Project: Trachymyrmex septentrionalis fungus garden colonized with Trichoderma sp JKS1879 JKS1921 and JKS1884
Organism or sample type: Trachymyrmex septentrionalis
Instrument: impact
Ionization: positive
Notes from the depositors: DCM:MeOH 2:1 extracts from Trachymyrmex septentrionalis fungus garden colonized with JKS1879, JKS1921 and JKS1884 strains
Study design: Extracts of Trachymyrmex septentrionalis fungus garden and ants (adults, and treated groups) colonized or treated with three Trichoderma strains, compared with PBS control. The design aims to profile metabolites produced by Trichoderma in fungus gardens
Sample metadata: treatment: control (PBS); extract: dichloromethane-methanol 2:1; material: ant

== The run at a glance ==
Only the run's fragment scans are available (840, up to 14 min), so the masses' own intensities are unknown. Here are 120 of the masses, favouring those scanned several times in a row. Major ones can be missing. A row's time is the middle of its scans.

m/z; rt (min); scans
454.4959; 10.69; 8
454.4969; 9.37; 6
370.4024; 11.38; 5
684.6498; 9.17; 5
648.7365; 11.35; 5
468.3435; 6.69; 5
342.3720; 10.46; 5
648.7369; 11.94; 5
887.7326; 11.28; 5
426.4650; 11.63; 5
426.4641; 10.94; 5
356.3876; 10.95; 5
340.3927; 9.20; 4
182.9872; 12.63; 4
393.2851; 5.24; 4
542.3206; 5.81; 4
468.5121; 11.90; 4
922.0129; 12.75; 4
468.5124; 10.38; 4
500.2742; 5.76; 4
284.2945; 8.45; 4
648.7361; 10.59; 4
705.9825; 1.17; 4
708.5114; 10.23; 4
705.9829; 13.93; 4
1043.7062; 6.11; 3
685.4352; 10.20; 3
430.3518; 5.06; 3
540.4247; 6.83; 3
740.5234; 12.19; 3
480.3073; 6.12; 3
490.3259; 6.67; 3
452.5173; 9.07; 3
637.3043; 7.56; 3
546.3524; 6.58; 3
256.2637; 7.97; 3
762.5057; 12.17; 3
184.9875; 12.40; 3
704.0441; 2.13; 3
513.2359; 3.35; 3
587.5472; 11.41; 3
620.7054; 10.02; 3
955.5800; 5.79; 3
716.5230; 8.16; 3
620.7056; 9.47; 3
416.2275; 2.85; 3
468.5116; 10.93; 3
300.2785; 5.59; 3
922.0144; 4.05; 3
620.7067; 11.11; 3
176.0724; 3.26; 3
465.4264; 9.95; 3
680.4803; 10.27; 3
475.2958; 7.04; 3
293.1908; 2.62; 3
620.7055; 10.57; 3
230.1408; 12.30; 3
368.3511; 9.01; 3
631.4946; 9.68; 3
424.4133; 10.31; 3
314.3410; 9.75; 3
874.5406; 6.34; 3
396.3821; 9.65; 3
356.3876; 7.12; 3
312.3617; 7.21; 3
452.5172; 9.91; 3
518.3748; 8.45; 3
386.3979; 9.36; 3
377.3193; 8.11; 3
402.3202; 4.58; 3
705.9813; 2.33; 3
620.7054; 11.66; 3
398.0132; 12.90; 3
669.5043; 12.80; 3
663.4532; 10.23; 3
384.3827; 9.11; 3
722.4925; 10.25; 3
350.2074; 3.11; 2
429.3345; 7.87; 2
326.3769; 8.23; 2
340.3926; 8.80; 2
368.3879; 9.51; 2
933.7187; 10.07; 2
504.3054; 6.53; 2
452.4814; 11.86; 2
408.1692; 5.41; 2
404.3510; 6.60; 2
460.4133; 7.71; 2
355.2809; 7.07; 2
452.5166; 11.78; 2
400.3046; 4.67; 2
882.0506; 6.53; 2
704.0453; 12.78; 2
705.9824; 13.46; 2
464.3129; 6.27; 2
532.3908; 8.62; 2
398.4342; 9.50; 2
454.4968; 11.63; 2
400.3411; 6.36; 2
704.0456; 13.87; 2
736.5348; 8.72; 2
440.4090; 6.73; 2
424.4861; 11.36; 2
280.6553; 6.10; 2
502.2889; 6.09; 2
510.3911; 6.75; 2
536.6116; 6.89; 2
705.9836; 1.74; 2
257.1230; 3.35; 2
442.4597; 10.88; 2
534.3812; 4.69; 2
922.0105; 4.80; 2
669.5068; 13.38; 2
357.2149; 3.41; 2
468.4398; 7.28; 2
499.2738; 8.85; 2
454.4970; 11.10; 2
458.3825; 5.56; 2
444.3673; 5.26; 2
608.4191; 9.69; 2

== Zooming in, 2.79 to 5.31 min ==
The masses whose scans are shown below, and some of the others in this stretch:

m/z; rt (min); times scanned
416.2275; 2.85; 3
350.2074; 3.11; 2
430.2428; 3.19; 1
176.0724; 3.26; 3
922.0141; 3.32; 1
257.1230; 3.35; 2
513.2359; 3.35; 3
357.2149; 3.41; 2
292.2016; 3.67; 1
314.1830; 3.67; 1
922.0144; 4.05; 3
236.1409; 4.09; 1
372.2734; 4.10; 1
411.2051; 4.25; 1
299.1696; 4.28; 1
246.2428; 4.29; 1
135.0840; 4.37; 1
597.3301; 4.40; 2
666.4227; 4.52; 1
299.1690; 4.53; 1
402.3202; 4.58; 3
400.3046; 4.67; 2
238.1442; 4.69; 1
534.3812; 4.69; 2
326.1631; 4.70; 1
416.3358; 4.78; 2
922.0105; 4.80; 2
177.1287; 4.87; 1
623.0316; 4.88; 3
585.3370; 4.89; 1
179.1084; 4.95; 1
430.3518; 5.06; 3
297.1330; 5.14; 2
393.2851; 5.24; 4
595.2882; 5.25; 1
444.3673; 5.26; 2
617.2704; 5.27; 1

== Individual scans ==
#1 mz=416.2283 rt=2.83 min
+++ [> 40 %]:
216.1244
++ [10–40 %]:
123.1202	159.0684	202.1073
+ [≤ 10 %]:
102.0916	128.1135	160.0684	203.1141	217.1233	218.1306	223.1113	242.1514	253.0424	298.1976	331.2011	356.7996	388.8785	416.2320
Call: Ion C20H34NO8+, likely [M+H]+ of C20H33NO8; structure open.
Peak assignments:
- 416.2320: C20H34NO8+ precursor
- 217.1233: C14H17O2+
- 216.1244: C10H18NO4+
- 202.1073: C9H16NO4+
- 159.0684: C10H9NO+•
- 102.0916: C5H12NO+
Candidates for C20H33NO8 [M+H]+, with the chance of each:
- COC(=O)CCC(=O)OCCN1C(C)(C)CC(OC(=O)CCC(=O)O)CC1(C)C (in silico) 17%
- something else 83%

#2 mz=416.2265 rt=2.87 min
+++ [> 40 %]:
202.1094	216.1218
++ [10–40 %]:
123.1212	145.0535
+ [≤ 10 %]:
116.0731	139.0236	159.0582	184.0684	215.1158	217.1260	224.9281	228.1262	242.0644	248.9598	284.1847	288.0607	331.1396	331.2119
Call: Ion C20H34NO8+, likely [M+H]+ of C20H33NO8; structure open. A better scan would help confirm this.
Peak assignments:
- 331.2119: C17H31O6+ loss of C3H3NO2
- 331.1396: C15H23O8+ loss of C5H11N
- 202.1094: C9H16NO4+
- 145.0535: C9H7NO+•
- 139.0236: C3H7O6+
Candidates for C20H33NO8 [M+H]+, with the chance of each:
- COC(=O)CCC(=O)OCCN1C(C)(C)CC(OC(=O)CCC(=O)O)CC1(C)C (in silico) 16%
- something else 84%

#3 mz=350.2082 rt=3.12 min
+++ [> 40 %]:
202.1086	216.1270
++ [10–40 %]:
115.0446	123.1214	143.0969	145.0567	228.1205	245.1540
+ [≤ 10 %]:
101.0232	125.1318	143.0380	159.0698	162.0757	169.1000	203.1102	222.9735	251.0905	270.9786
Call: Ion C18H28N3O4+, likely [M+H]+ of C18H27N3O4; structure open. A better scan would help confirm this.
Peak assignments:
- 245.1540: C16H21O2+ loss of C2H7N3O2
- 216.1270: C13H16N2O+•
- 202.1086: C9H16NO4+ loss of C9H12N2
- 162.0757: C6H12NO4+ loss of C12H16N2
- 101.0232: C4H5O3+

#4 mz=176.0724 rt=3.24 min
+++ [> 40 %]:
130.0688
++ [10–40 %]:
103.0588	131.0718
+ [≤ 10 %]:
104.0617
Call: Neutral losses: CH2O2 to 130.0688. Tentative formulas, best first: C7H14NO2S+, score 0.48. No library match.

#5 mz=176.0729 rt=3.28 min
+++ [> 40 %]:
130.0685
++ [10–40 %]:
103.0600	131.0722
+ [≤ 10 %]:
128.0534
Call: Neutral losses: CH2O2 to 130.0685. Tentative formulas, best first: C7H14NO2S+, score 0.62. If right, neutral C7H13NO2S, [M+H]+. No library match.

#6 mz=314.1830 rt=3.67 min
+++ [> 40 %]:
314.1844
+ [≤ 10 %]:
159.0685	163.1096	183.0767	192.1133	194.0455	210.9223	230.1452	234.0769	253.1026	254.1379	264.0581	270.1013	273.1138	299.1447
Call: The ion is C16H25N3NaO2+. This ion alone may not settle the call.

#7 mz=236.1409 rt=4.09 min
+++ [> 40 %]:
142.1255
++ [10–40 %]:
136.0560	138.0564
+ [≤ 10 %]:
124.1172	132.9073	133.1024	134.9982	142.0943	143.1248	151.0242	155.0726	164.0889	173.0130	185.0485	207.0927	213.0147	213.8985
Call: By mass alone: 138.0564 C7H8NO2+, 133.1024 C10H13+. No formula scored well. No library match.

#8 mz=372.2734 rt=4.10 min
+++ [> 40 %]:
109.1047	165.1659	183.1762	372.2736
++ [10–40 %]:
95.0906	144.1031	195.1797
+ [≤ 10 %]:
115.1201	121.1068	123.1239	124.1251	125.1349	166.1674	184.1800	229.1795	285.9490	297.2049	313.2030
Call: A weak lead: CAR 13:1;O, C20H37NO5, [M+H]+.
Peak assignments:
- 372.2736: C20H38NO5+ precursor
- 313.2030: C17H29O5+ loss of C3H9N
- 229.1795: C13H25O3+ loss of C7H13NO2
- 183.1762: C12H23O+ loss of C8H15NO4
- 165.1659: C12H21+
- 144.1031: C7H14NO2+

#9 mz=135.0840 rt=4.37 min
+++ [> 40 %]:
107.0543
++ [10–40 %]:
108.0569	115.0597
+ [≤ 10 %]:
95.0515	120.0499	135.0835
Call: Ion C6H15OS+, likely [M+H]+ of C6H14OS; structure open.
Peak assignments:
- 135.0835: C6H15OS+ precursor
- 107.0543: C4H11OS+ loss of C2H4

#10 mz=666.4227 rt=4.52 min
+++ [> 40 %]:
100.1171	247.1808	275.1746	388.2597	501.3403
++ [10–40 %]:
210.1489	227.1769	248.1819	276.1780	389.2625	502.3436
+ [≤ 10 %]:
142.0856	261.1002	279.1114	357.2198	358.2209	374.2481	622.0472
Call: Ion C37H56N5O6+, likely [M+H]+ of C37H55N5O6; structure open.
Peak assignments:
- 501.3403: C34H45O3+ loss of C3H11N5O3
- 357.2198: C21H29N2O3+
- 279.1114: C12H15N4O4+
- 261.1002: C12H13N4O3+
- 247.1808: C15H23N2O+
- 227.1769: C12H23N2O2+

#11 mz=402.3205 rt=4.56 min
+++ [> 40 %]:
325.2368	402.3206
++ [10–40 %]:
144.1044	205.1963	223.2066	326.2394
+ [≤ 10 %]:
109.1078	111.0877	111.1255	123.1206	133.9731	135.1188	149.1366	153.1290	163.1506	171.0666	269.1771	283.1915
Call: The ion is C22H44NO5+.
Peak assignments:
- 402.3206: C22H44NO5+ precursor
- 325.2368: C19H33O4+
- 223.2066: C15H27O+ loss of C7H17NO4
- 205.1963: C15H25+
- 171.0666: C8H11O4+
- 153.1290: C10H17O+

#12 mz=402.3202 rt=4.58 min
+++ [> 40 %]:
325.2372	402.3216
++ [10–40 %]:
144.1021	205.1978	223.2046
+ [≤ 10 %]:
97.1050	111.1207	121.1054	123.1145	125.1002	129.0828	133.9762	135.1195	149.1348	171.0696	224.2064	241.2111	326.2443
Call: Likely the lipid CAR 15:0;O (C22H43NO5, [M+H]+).
Peak assignments:
- 402.3216: C22H44NO5+ precursor
- 325.2372: C19H33O4+
- 205.1978: C15H25+
- 144.1021: C7H14NO2+

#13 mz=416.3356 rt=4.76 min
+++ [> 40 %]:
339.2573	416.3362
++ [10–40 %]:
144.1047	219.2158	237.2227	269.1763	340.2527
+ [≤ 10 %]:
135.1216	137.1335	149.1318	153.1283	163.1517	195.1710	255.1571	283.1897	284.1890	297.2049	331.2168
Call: The ion is C23H46NO5+.

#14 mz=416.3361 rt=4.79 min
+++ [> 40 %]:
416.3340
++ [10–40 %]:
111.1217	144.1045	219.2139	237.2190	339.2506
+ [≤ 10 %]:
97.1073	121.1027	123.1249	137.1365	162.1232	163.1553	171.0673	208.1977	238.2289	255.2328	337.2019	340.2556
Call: By mass alone: 163.1553 C6H19N4O+, 121.1027 C9H13+. No formula scored well. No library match.

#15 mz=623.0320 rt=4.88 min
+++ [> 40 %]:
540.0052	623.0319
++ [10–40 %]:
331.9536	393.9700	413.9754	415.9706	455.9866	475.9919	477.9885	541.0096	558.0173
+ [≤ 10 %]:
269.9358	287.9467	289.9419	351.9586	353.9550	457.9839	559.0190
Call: Tentative formulas, best first: C21H19O22+, score 0.09. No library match.

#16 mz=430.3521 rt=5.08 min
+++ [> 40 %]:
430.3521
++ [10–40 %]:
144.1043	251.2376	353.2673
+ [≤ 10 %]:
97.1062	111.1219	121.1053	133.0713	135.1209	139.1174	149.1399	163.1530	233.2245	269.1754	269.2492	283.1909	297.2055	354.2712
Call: The ion is C24H48NO5+. A better scan would help confirm this.

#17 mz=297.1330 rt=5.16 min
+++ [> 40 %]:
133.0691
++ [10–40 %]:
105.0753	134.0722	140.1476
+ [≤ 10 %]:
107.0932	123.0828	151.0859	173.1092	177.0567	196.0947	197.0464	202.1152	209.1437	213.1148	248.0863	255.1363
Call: The ion is C15H21O6+. A better scan would help confirm this. Much of the strong signal is not assigned to this ion.

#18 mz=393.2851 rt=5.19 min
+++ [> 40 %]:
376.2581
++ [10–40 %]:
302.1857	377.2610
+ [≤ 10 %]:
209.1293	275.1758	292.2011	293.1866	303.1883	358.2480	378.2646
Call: Ion formula probably C21H37N4O3+. This ion alone may not settle the call.

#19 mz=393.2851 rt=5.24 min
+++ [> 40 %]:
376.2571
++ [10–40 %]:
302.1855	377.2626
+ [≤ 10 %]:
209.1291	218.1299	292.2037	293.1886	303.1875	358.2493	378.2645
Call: Ion formula probably C21H37N4O3+. This ion alone may not settle the call.

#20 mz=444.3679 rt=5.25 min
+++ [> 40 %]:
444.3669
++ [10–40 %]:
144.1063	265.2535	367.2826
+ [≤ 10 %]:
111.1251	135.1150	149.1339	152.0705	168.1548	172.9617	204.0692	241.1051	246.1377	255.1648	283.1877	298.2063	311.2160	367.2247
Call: The ion is C25H50NO5+.

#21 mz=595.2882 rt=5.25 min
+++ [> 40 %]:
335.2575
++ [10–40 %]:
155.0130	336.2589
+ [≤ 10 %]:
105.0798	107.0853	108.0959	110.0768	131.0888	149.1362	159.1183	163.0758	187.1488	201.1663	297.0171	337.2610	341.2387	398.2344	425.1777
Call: A weak lead: LPI 18:3, C27H47O12P, [M+H]+.
Peak assignments:
- 335.2575: C21H35O3+
- 201.1663: C15H21+
- 159.1183: C12H15+
- 107.0853: C8H11+

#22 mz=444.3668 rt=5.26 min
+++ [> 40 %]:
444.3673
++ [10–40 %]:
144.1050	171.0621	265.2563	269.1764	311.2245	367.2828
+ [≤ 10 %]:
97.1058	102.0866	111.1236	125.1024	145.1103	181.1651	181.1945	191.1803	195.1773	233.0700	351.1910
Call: Ion formula probably C25H50NO5+. A better scan would help confirm this.

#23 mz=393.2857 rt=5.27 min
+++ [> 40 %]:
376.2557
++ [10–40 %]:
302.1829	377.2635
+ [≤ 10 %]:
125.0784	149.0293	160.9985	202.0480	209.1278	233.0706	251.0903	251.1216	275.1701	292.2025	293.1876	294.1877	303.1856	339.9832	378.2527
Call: Ion formula probably C21H37N4O3+. This ion alone may not settle the call.

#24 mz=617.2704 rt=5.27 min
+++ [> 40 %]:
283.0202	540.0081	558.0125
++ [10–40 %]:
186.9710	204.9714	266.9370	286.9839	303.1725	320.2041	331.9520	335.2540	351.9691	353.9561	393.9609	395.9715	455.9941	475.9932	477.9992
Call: Elutes with scan 21, and together they fit one molecule, C27H47O12P, as [M+H]+ there and [M+Na]+ here. The ion is then C27H47NaO12P+.

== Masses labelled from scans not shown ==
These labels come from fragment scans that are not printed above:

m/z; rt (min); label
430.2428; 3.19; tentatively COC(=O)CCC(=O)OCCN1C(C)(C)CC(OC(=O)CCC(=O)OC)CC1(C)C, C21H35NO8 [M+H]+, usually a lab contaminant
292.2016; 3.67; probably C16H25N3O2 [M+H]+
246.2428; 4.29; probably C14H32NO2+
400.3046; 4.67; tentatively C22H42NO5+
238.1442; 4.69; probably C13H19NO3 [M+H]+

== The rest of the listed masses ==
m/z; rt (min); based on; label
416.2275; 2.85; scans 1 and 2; probably C20H33NO8 [M+H]+
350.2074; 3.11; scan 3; probably C18H27N3O4 [M+H]+
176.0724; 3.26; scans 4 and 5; unlabelled
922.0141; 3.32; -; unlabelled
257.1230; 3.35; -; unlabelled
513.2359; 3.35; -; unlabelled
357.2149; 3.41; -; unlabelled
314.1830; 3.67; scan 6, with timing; probably [M+Na]+ of the molecule that gives 292.2016 (C16H25N3O2)
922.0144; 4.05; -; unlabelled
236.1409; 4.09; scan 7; unlabelled
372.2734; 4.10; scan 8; tentatively CAR 13:1;O, C20H37NO5 [M+H]+
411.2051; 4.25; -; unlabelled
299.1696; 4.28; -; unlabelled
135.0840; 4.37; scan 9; probably C6H14OS [M+H]+
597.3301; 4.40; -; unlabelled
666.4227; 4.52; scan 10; probably C37H55N5O6 [M+H]+
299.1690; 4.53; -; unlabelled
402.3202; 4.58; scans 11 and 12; likely CAR 15:0;O, C22H43NO5 [M+H]+
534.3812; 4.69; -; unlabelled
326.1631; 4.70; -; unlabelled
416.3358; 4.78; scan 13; probably C23H46NO5+
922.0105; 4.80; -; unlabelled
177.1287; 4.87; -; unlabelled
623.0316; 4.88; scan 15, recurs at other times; unlabelled (perhaps background, or a peak's tail)
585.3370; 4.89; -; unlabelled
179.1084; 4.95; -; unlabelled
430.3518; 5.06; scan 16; probably C24H48NO5+
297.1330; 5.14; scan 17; probably C15H21O6+ (the spectrum may be mixed)
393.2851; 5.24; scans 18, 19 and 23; tentatively C21H37N4O3+
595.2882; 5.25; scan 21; tentatively LPI 18:3, C27H47O12P [M+H]+
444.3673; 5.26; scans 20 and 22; probably C25H50NO5+
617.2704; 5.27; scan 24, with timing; probably [M+Na]+ of the molecule that gives 595.2882 (tentatively LPI 18:3)

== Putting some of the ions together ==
- At 3.67 min, 2 masses probably come from one molecule, C16H25N3O2: 292.2016 [M+H]+ and 314.1830 [M+Na]+.
- At 5.25 min, 2 masses probably come from one molecule, tentatively LPI 18:3 (C27H47O12P): 595.2882 [M+H]+ and 617.2704 [M+Na]+.